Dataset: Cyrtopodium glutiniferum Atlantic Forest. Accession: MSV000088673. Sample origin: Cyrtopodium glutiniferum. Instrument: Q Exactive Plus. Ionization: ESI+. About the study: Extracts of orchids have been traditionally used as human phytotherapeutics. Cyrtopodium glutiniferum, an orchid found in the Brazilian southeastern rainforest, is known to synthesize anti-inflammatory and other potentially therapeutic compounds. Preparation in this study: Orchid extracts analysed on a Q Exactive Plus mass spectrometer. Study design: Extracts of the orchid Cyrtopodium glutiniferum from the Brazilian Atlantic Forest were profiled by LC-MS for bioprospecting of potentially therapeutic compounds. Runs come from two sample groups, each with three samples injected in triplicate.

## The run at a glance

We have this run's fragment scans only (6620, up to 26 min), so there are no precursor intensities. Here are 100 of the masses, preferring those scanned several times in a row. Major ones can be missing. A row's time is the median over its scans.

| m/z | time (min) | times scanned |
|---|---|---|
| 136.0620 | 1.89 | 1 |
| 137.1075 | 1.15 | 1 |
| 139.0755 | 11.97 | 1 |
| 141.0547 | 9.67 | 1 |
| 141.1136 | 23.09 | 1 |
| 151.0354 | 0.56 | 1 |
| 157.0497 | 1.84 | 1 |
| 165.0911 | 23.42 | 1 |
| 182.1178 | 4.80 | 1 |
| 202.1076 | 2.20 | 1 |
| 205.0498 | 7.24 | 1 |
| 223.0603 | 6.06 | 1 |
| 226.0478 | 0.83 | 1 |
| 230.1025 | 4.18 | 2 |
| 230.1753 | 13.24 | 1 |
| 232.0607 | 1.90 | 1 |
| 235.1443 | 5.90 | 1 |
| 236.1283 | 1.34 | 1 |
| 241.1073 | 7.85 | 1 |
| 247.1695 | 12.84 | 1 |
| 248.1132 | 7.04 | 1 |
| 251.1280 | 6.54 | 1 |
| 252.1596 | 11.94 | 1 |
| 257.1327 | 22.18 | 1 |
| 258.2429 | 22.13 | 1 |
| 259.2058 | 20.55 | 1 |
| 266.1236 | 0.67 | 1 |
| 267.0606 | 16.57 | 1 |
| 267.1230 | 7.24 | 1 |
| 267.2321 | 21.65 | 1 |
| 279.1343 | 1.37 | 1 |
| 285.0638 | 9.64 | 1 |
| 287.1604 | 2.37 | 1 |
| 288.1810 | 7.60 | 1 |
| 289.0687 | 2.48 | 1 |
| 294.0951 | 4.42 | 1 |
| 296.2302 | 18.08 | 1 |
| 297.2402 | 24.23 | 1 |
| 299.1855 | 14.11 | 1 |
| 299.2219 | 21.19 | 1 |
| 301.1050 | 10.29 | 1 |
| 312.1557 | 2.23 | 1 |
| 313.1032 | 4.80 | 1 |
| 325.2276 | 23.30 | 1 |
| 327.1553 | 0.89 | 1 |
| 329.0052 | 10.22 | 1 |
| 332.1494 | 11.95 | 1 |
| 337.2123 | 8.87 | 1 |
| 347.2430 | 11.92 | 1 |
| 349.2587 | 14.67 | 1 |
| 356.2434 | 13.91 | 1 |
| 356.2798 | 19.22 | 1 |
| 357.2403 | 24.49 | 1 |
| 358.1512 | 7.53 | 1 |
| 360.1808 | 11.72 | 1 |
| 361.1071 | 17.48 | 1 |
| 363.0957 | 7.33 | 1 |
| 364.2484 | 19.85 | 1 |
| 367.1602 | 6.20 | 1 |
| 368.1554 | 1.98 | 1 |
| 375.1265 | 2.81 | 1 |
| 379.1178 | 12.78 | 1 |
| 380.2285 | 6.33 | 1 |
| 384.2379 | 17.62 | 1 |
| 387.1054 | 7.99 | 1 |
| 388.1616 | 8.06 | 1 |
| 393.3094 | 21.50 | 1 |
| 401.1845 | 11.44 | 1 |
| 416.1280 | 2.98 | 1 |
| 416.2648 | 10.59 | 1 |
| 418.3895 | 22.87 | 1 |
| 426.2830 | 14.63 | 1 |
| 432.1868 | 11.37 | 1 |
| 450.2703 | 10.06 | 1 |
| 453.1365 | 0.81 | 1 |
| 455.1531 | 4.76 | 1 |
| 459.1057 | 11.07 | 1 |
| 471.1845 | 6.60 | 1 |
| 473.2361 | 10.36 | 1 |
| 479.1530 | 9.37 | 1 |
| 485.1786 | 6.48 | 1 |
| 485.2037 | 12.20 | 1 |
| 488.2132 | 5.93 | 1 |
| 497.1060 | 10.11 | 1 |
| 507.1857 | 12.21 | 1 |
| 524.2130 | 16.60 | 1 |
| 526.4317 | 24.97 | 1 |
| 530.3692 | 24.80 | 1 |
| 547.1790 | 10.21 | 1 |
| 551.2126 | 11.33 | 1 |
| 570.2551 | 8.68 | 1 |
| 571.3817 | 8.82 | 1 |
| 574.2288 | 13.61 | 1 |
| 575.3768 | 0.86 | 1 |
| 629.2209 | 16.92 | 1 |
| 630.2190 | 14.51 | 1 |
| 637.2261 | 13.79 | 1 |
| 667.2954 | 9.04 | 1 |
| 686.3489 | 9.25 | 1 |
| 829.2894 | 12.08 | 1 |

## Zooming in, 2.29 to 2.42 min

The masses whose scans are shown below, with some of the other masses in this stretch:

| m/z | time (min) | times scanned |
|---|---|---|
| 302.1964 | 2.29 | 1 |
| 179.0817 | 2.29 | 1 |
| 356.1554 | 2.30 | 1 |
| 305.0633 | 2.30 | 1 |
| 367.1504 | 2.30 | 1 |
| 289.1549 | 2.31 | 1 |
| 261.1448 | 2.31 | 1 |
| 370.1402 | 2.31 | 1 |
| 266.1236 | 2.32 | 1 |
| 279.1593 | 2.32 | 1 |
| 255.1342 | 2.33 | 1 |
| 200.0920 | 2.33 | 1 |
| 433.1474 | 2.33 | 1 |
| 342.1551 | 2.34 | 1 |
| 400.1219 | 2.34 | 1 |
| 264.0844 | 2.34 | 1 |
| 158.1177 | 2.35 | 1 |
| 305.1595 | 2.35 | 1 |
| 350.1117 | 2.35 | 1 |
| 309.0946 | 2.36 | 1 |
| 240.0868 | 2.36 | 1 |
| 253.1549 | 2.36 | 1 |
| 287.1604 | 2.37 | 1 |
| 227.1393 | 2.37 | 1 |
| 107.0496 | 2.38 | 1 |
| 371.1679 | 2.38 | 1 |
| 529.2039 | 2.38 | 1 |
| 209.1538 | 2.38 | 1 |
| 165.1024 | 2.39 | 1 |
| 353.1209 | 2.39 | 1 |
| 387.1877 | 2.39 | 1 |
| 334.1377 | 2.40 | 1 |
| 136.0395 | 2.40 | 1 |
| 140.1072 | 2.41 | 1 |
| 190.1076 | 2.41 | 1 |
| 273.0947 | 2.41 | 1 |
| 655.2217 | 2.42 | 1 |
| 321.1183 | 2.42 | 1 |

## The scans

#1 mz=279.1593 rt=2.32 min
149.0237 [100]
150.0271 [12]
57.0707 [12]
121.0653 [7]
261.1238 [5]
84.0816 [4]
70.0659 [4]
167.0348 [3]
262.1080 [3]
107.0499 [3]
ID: Likely formula C16H22O4 ([M+H]+, ion C16H23O4+). (p = 0.97). Class: Benzene and substituted derivatives.
Peak assignments:
- 149.0237: C8H5O3+
- 121.0653: C8H9O+
- 57.0707: C4H9+

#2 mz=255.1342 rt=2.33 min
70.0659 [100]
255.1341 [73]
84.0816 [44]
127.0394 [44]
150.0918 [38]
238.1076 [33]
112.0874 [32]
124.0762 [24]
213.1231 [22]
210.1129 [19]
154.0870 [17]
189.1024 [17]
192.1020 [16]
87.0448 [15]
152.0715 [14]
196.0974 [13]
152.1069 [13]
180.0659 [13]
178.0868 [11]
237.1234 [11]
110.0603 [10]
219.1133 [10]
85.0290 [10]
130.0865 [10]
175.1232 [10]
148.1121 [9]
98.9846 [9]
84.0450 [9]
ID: Composition C12H19N2O4+; not identified further. (p = 0.91).
Peak assignments:
- 255.1341: C12H19N2O4+ precursor
- 238.1076: C12H16NO4+ (NH3 lost)
- 237.1234: C12H17N2O3+ (H2O lost)
- 219.1133: C12H15N2O2+ (2 H2O lost)
- 210.1129: C11H16NO3+ (CH3NO lost)
- 196.0974: C10H14NO3+ (C2H5NO lost)
- 192.1020: C11H14NO2+ (CH5NO2 lost)
- 189.1024: C11H13N2O+
- 180.0659: C9H10NO3+ (C3H9NO lost)
- 178.0868: C10H12NO2+ (C2H7NO2 lost)
- 175.1232: C11H15N2+ (CH4O4 lost)
- 154.0870: C8H12NO2+
- 152.1069: C9H14NO+
- 152.0715: C8H10NO2+
- 150.0918: C9H12NO+
- 148.1121: C10H14N+
- 130.0865: C6H12NO2+
- 127.0394: C6H7O3+
- 124.0762: C7H10NO+
- 110.0603: C6H8NO+
- 87.0448: C4H7O2+
- 85.0290: C4H5O2+
- 84.0816: C5H10N+
- 84.0450: C4H6NO+
- 70.0659: C4H8N+

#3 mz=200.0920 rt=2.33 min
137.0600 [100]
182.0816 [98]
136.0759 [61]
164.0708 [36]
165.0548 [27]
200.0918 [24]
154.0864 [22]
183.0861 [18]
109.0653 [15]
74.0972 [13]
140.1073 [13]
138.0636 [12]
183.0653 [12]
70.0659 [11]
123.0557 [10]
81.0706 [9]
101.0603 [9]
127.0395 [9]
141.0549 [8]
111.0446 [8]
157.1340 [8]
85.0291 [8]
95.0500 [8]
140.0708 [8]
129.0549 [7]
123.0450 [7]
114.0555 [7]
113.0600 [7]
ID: Composition C9H14NO4+; not identified further. (p = 1.00).
Peak assignments:
- 200.0918: C9H14NO4+ precursor
- 183.0653: C9H11O4+ (NH3 lost)
- 182.0816: C9H12NO3+ (H2O lost)
- 165.0548: C9H9O3+ (H2O + NH3 lost)
- 164.0708: C9H10NO2+ (2 H2O lost)
- 154.0864: C8H12NO2+ (CH2O2 lost)
- 141.0549: C7H9O3+ (C2H5NO lost)
- 140.0708: C7H10NO2+ (C2H4O2 lost)
- 137.0600: C8H9O2+ (CH5NO2 lost)
- 136.0759: C8H10NO+ (CH2O2 + H2O lost)
- 129.0549: C6H9O3+ (C3H5NO lost)
- 127.0395: C6H7O3+ (C3H7NO lost)
- 123.0450: C7H7O2+ (C2H7NO2 lost)
- 114.0555: C5H8NO2+ (C4H6O2 lost)
- 113.0600: C6H9O2+ (C3H5NO2 lost)
- 111.0446: C6H7O2+ (C3H7NO2 lost)
- 109.0653: C7H9O+ (C2H5NO3 lost)
- 101.0603: C5H9O2+ (C4H5NO2 lost)
- 95.0500: C6H7O+
- 85.0291: C4H5O2+
- 81.0706: C6H9+
- 70.0659: C4H8N+

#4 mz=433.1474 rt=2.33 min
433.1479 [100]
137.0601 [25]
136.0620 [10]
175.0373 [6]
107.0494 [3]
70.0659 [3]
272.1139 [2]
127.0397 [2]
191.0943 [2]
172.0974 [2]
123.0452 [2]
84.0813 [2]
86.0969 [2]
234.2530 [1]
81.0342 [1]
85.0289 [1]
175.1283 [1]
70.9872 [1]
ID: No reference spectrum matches. Ranked ion formulas (unconfirmed): C18H21N6O7+ 0.20. Small ions: 172.0974 C8H14NO3+, 136.0620 C5H6N5+, 127.0397 C6H7O3+, 107.0494 C7H7O+, 86.0969 C5H12N+, 85.0289 C4H5O2+, 84.0813 C5H10N+, 81.0342 C5H5O+, 70.0659 C4H8N+.

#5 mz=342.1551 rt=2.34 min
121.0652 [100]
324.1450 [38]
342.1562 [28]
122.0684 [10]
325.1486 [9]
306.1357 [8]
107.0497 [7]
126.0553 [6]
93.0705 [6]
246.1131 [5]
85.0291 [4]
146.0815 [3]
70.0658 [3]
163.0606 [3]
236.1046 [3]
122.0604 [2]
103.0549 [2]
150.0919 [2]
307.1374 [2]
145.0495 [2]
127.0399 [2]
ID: Likely formula C16H23NO7 ([M+H]+, ion C16H24NO7+). (p = 0.93).
Peak assignments:
- 342.1562: C16H24NO7+ precursor
- 324.1450: C16H22NO6+ (H2O lost)
- 306.1357: C16H20NO5+ (2 H2O lost)
- 246.1131: C14H16NO3+
- 126.0553: C6H8NO2+
- 121.0652: C8H9O+
- 107.0497: C7H7O+
- 93.0705: C7H9+

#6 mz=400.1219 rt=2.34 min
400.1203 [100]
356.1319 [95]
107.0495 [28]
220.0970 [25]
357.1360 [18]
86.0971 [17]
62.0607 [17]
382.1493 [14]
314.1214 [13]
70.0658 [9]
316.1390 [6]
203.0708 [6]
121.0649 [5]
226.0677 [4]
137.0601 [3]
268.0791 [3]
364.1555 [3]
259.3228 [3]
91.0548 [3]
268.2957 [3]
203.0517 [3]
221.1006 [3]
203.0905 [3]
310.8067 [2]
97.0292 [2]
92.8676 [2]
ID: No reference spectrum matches. Formula: undetermined. Mass differences fit C3H2O3 to 314.1214. Small ions: 121.0649 C8H9O+, 107.0495 C7H7O+, 86.0971 C5H12N+, 70.0658 C4H8N+, 62.0607 C2H8NO+.

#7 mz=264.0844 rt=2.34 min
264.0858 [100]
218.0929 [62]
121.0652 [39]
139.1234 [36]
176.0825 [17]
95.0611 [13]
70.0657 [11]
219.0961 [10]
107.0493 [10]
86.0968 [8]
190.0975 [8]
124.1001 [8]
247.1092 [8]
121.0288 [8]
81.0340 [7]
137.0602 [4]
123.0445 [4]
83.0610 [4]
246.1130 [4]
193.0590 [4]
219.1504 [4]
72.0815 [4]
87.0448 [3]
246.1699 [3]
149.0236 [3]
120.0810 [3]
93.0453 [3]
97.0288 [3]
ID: Tentative composition C11H15NNaO5+. Another ion of the same compound would help confirm this.

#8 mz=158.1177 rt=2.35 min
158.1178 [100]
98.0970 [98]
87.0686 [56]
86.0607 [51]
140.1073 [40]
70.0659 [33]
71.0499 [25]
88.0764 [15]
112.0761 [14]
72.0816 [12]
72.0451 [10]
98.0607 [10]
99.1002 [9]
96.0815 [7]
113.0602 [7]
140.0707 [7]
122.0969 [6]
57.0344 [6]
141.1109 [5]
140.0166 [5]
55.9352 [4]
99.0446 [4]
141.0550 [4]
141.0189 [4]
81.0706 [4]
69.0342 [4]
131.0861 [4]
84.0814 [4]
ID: Likely formula C8H15NO2 ([M+H]+, ion C8H16NO2+). (p = 0.73).
Peak assignments:
- 158.1178: C8H16NO2+ precursor
- 140.1073: C8H14NO+ (H2O lost)
- 122.0969: C8H12N+ (2 H2O lost)
- 113.0602: C6H9O2+ (C2H7N lost)
- 112.0761: C6H10NO+ (C2H6O lost)
- 99.0446: C5H7O2+ (C3H9N lost)
- 98.0970: C6H12N+ (C2H4O2 lost)
- 98.0607: C5H8NO+ (C3H8O lost)
- 96.0815: C6H10N+ (C2H6O2 lost)
- 88.0764: C4H10NO+ (C4H6O lost)
- 86.0607: C4H8NO+ (C4H8O lost)
- 72.0816: C4H10N+ (C4H6O2 lost)
- 72.0451: C3H6NO+ (C5H10O lost)
- 71.0499: C4H7O+ (C4H9NO lost)
- 70.0659: C4H8N+ (C4H8O2 lost)
- 57.0344: C3H5O+

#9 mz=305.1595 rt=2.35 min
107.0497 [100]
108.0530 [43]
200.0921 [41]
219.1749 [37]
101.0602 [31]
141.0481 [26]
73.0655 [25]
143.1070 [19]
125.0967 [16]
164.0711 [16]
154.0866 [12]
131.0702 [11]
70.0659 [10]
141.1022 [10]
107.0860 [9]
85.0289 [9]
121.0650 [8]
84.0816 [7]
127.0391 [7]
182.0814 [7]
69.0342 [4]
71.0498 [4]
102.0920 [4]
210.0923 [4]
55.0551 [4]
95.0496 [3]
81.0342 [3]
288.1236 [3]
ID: Tentative composition C14H25O7+. The call may need more than this one scan. (p = 0.51).
Peak assignments:
- 143.1070: C8H15O2+
- 131.0702: C6H11O3+
- 127.0391: C6H7O3+
- 125.0967: C8H13O+
- 121.0650: C8H9O+
- 107.0860: C8H11+
- 107.0497: C7H7O+
- 101.0602: C5H9O2+
- 85.0289: C4H5O2+
- 73.0655: C4H9O+

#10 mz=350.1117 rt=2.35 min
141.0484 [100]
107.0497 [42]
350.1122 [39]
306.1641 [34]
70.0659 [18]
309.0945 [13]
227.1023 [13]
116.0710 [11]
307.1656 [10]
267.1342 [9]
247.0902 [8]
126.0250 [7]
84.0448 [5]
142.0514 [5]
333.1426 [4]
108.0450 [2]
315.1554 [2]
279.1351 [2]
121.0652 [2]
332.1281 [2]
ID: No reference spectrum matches. Formula: undetermined. Small ions: 116.0710 C5H10NO2+, 107.0497 C7H7O+, 84.0448 C4H6NO+.

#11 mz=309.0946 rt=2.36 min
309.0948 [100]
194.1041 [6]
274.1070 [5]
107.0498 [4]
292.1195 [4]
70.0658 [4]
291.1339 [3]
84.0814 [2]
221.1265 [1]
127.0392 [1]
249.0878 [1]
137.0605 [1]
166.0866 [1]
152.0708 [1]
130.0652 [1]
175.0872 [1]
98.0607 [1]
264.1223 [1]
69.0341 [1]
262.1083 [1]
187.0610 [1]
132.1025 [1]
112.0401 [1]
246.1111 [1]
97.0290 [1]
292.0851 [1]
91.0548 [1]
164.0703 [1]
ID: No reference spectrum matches. Formula: undetermined. Small ions: 152.0708 C8H10NO2+, 137.0605 C8H9O2+, 132.1025 C6H14NO2+, 130.0652 C9H8N+, 127.0392 C6H7O3+, 112.0401 C5H6NO2+, 107.0498 C7H7O+, 98.0607 C5H8NO+, 97.0290 C5H5O2+, 91.0548 C7H7+, 84.0814 C5H10N+, 70.0658 C4H8N+, 69.0341 C4H5O+.

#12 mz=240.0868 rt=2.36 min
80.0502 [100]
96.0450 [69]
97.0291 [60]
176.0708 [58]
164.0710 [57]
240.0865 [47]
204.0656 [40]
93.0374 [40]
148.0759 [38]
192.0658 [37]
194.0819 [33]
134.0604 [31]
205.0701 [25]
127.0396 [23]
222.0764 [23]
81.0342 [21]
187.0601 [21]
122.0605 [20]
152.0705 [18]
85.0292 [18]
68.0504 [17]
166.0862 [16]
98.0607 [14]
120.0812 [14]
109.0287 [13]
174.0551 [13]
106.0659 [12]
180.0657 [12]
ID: Composition C11H14NO5+; not identified further. (p = 1.00).
Peak assignments:
- 240.0865: C11H14NO5+ precursor
- 222.0764: C11H12NO4+ (H2O lost)
- 204.0656: C11H10NO3+ (2 H2O lost)
- 194.0819: C10H12NO3+ (CH2O2 lost)
- 192.0658: C10H10NO3+ (CH4O2 lost)
- 187.0601: C8H11O5+ (C3H3N lost)
- 180.0657: C9H10NO3+ (C2H4O2 lost)
- 176.0708: C10H10NO2+ (CH2O2 + H2O lost)
- 174.0551: C10H8NO2+
- 166.0862: C9H12NO2+ (C2H2O3 lost)
- 164.0710: C9H10NO2+ (C2H4O3 lost)
- 152.0705: C8H10NO2+ (C3H4O3 lost)
- 148.0759: C9H10NO+ (C2H4O4 lost)
- 134.0604: C8H8NO+
- 127.0396: C6H7O3+
- 122.0605: C7H8NO+
- 120.0812: C8H10N+
- 109.0287: C6H5O2+
- 106.0659: C7H8N+
- 98.0607: C5H8NO+
- 97.0291: C5H5O2+
- 96.0450: C5H6NO+
- 85.0292: C4H5O2+
- 81.0342: C5H5O+
- 80.0502: C5H6N+
- 68.0504: C4H6N+
Structure candidates for C11H15NO6 [M+H-H2O]+, most likely first:
- 10% O=Cc1cccn1C1OC(CO)C(O)C(O)C1O (in silico)
- 6% OCC1OC(O)C(N=Cc2ccco2)C(O)C1O
- 84% something else

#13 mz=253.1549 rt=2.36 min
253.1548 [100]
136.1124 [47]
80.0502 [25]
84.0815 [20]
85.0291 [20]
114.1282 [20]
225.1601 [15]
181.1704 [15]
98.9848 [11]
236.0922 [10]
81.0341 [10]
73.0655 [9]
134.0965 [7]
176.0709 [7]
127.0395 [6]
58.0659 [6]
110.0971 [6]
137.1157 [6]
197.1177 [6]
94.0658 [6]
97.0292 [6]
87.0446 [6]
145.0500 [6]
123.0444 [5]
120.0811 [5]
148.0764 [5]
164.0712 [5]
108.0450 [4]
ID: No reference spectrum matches. Ranked ion formulas (unconfirmed): C13H21N2O3+ 0.69. Top candidate: [M+H]+ of C13H20N2O3. Under C13H21N2O3+: fragments: 225.1601 C12H21N2O2+, 197.1177 C11H17O3+, 181.1704 C11H21N2+, 176.0709 C10H10NO2+, 164.0712 C9H10NO2+, 148.0764 C9H10NO+, 136.1124 C9H14N+, 134.0965 C9H12N+, 127.0395 C6H7O3+, 123.0444 C7H7O2+, 120.0811 C8H10N+, 114.1282 C7H16N+, 110.0971 C7H12N+, 108.0450 C6H6NO+, 97.0292 C5H5O2+, 94.0658 C6H8N+, 87.0446 C4H7O2+, 85.0291 C4H5O2+, 84.0815 C5H10N+, 81.0341 C5H5O+, 80.0502 C5H6N+, 73.0655 C4H9O+, 58.0659 C3H8N+. Mass differences fit CO to 225.1601.

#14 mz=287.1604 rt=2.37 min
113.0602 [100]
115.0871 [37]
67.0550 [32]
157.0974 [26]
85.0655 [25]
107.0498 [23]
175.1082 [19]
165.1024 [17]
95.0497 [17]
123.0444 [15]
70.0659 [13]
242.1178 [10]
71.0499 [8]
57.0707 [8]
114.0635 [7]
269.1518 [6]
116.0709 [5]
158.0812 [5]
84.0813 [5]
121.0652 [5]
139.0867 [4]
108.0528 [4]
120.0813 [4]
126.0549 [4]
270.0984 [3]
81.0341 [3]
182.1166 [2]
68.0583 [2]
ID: Likely formula C13H22N2O5 ([M+H]+, ion C13H23N2O5+). (p = 0.97).
Peak assignments:
- 175.1082: C7H15N2O3+
- 165.1024: C9H13N2O+
- 158.0812: C7H12NO3+
- 157.0974: C7H13N2O2+
- 139.0867: C7H11N2O+
- 123.0444: C7H7O2+
- 121.0652: C8H9O+
- 116.0709: C5H10NO2+
- 115.0871: C5H11N2O+
- 113.0602: C6H9O2+
- 107.0498: C7H7O+
- 95.0497: C6H7O+
- 85.0655: C5H9O+
- 84.0813: C5H10N+
- 71.0499: C4H7O+
- 70.0659: C4H8N+
- 67.0550: C5H7+
- 57.0707: C4H9+
Structure candidates for C13H22N2O5 [M+H]+, most likely first:
- 7% CC(=O)NC(CCCNC(=O)C=C(C)CCO)C(=O)O (in silico)
- 3% CC(=O)NC(C=O)CCCN(O)C(=O)C=C(C)CCO (in silico)
- 90% something else

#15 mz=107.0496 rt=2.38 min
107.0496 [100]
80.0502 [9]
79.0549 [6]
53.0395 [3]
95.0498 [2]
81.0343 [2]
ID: Composition C7H7O+; not identified further. May be an in-source fragment. (p = 0.98).
Peak assignments:
- 107.0496: C7H7O+ precursor
- 81.0343: C5H5O+ (C2H2 lost)
- 79.0549: C6H7+ (CO lost)
- 53.0395: C4H5+ (C3H2O lost)

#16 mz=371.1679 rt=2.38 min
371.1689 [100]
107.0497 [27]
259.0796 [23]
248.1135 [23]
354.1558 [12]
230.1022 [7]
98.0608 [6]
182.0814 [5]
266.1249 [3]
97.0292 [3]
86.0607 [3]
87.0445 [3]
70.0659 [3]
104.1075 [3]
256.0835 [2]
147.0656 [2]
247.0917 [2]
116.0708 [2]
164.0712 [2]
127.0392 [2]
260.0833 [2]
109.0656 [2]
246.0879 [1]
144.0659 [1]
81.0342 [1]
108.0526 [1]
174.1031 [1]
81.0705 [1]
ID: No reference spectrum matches. Formula: undetermined. Small ions: 147.0656 C6H11O4+, 127.0392 C6H7O3+, 116.0708 C5H10NO2+, 109.0656 C7H9O+, 107.0497 C7H7O+, 104.1075 C5H14NO+, 98.0608 C5H8NO+, 97.0292 C5H5O2+, 87.0445 C4H7O2+, 86.0607 C4H8NO+, 70.0659 C4H8N+.

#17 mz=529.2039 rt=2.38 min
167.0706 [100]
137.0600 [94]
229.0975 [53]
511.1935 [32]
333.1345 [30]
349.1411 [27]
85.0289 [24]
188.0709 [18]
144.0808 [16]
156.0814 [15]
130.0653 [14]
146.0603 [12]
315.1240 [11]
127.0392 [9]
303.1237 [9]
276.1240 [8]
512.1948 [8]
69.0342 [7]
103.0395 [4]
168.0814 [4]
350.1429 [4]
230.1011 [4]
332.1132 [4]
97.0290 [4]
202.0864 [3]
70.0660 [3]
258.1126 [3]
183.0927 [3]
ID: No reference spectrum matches. Ranked ion formulas (unconfirmed): C23H33N2O12+ 0.57. Top candidate: [M+H]+ of C23H32N2O12. Under C23H33N2O12+: assigned ions: 511.1935 C23H31N2O11+, 349.1411 C17H21N2O6+, 333.1345 C18H21O6+, 315.1240 C18H19O5+, 303.1237 C17H19O5+, 276.1240 C15H18NO4+, 229.0975 C13H13N2O2+, 188.0709 C11H10NO2+, 168.0814 C12H10N+, 167.0706 C9H11O3+, 156.0814 C11H10N+, 146.0603 C9H8NO+, 144.0808 C10H10N+, 137.0600 C8H9O2+, 130.0653 C9H8N+, 127.0392 C6H7O3+, 103.0395 C4H7O3+, 85.0289 C4H5O2+, 69.0342 C4H5O+. Mass differences fit C6H12O6 to 349.1411.

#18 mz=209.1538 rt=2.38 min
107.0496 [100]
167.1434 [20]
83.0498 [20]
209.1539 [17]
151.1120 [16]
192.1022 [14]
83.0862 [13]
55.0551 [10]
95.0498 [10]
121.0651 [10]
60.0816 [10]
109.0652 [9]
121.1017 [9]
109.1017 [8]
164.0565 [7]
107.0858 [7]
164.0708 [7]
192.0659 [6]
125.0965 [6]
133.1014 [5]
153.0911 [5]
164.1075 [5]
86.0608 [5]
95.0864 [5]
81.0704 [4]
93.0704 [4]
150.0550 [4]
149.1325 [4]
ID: Tentative composition C13H21O2+. The call may need more than this one scan. (p = 0.84).
Peak assignments:
- 209.1539: C13H21O2+ precursor
- 167.1434: C11H19O+ (C2H2O lost)
- 153.0911: C9H13O2+ (C4H8 lost)
- 151.1120: C10H15O+ (C3H6O lost)
- 133.1014: C10H13+ (C3H8O2 lost)
- 125.0965: C8H13O+ (C5H8O lost)
- 121.1017: C9H13+ (C4H8O2 lost)
- 121.0651: C8H9O+ (C5H12O lost)
- 109.1017: C8H13+
- 109.0652: C7H9O+
- 107.0858: C8H11+
- 107.0496: C7H7O+
- 95.0864: C7H11+
- 95.0498: C6H7O+
- 93.0704: C7H9+
- 83.0862: C6H11+
- 83.0498: C5H7O+
- 81.0704: C6H9+
- 55.0551: C4H7+

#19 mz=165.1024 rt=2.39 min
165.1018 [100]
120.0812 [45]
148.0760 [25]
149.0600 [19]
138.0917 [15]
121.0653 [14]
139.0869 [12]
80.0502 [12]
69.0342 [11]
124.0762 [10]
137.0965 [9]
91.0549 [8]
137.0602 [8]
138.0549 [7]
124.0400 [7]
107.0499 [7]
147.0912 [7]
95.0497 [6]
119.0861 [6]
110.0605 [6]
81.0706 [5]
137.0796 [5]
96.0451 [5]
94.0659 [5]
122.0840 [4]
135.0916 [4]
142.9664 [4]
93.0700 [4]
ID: Composition C9H13N2O+; not identified further. (p = 1.00).
Peak assignments:
- 165.1018: C9H13N2O+ precursor
- 148.0760: C9H10NO+ (NH3 lost)
- 139.0869: C7H11N2O+ (C2H2 lost)
- 138.0917: C8H12NO+ (HCN lost)
- 135.0916: C8H11N2+ (CH2O lost)
- 124.0762: C7H10NO+ (C2H3N lost)
- 121.0653: C8H9O+ (CH4N2 lost)
- 120.0812: C8H10N+ (CH3NO lost)
- 110.0605: C6H8NO+ (C3H5N lost)
- 107.0499: C7H7O+ (C2H6N2 lost)
- 96.0451: C5H6NO+ (C4H7N lost)
- 95.0497: C6H7O+ (C3H6N2 lost)
- 94.0659: C6H8N+ (C3H5NO lost)
- 93.0700: C7H9+ (C2H4N2O lost)
- 91.0549: C7H7+ (C2H6N2O lost)
- 81.0706: C6H9+ (C3H4N2O lost)
- 80.0502: C5H6N+ (C4H7NO lost)
- 69.0342: C4H5O+ (C5H8N2 lost)
Structure candidates for C9H12N2O [M+H]+, most likely first:
- 12% NC(=O)C(N)Cc1ccccc1
- 88% something else

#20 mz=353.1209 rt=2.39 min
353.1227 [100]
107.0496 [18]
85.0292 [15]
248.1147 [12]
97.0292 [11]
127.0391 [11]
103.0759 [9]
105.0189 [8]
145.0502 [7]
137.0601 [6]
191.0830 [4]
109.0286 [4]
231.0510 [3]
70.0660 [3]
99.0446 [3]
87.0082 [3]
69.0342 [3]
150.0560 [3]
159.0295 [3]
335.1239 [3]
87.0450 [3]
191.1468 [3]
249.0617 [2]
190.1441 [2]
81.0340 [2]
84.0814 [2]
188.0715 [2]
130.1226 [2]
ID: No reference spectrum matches. Formula: undetermined. Small ions: 159.0295 C6H7O5+, 145.0502 C6H9O4+, 127.0391 C6H7O3+, 109.0286 C6H5O2+, 107.0496 C7H7O+, 105.0189 C3H5O4+, 103.0759 C5H11O2+, 99.0446 C5H7O2+, 97.0292 C5H5O2+, 87.0082 C3H3O3+, 85.0292 C4H5O2+, 84.0814 C5H10N+, 81.0340 C5H5O+, 69.0342 C4H5O+.

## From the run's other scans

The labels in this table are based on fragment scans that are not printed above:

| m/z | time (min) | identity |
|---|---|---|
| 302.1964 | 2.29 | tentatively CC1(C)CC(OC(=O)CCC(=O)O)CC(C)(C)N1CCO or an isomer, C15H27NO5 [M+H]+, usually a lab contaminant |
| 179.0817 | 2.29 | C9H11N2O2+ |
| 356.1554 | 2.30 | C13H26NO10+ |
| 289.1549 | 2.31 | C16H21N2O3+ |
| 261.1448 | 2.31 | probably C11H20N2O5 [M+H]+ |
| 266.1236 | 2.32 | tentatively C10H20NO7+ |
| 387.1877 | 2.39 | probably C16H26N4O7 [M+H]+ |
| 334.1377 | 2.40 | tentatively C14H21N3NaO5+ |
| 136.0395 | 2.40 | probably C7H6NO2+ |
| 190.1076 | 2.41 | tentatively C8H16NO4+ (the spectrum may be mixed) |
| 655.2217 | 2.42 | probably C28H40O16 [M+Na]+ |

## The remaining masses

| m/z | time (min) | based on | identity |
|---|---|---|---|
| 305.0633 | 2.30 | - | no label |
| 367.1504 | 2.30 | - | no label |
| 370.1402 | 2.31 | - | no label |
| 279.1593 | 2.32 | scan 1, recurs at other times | probably C16H22O4 [M+H]+ (perhaps background, or a peak's tail) |
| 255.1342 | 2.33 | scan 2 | C12H19N2O4+ |
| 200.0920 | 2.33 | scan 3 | C9H14NO4+ |
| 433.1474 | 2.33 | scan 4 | no label |
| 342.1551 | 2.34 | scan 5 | probably C16H23NO7 [M+H]+ |
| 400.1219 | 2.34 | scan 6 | no label |
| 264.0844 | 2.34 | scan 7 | tentatively C11H15NNaO5+ |
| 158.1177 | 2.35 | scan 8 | probably C8H15NO2 [M+H]+ |
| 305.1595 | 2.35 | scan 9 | tentatively C14H25O7+ |
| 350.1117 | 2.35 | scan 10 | no label |
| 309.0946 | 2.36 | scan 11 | no label |
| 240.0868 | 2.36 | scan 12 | C11H14NO5+ |
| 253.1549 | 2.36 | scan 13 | no label |
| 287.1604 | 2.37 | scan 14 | probably C13H22N2O5 [M+H]+ |
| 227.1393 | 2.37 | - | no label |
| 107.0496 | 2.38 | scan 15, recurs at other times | C7H7O+ (perhaps background, or a peak's tail) |
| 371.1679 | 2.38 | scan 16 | no label |
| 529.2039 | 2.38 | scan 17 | no label |
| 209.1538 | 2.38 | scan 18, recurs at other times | tentatively C13H21O2+ (perhaps background, or a peak's tail) |
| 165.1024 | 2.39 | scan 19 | C9H13N2O+ |
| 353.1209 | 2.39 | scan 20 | no label |
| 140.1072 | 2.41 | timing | probably [M+H-H2O]+ of the molecule that gives 158.1177 (C8H15NO2) |
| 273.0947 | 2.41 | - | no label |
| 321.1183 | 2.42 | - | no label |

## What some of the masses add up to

- At 2.35 min, 2 masses probably come from one molecule, C8H15NO2: 158.1177 [M+H]+ and 140.1072 [M+H-H2O]+.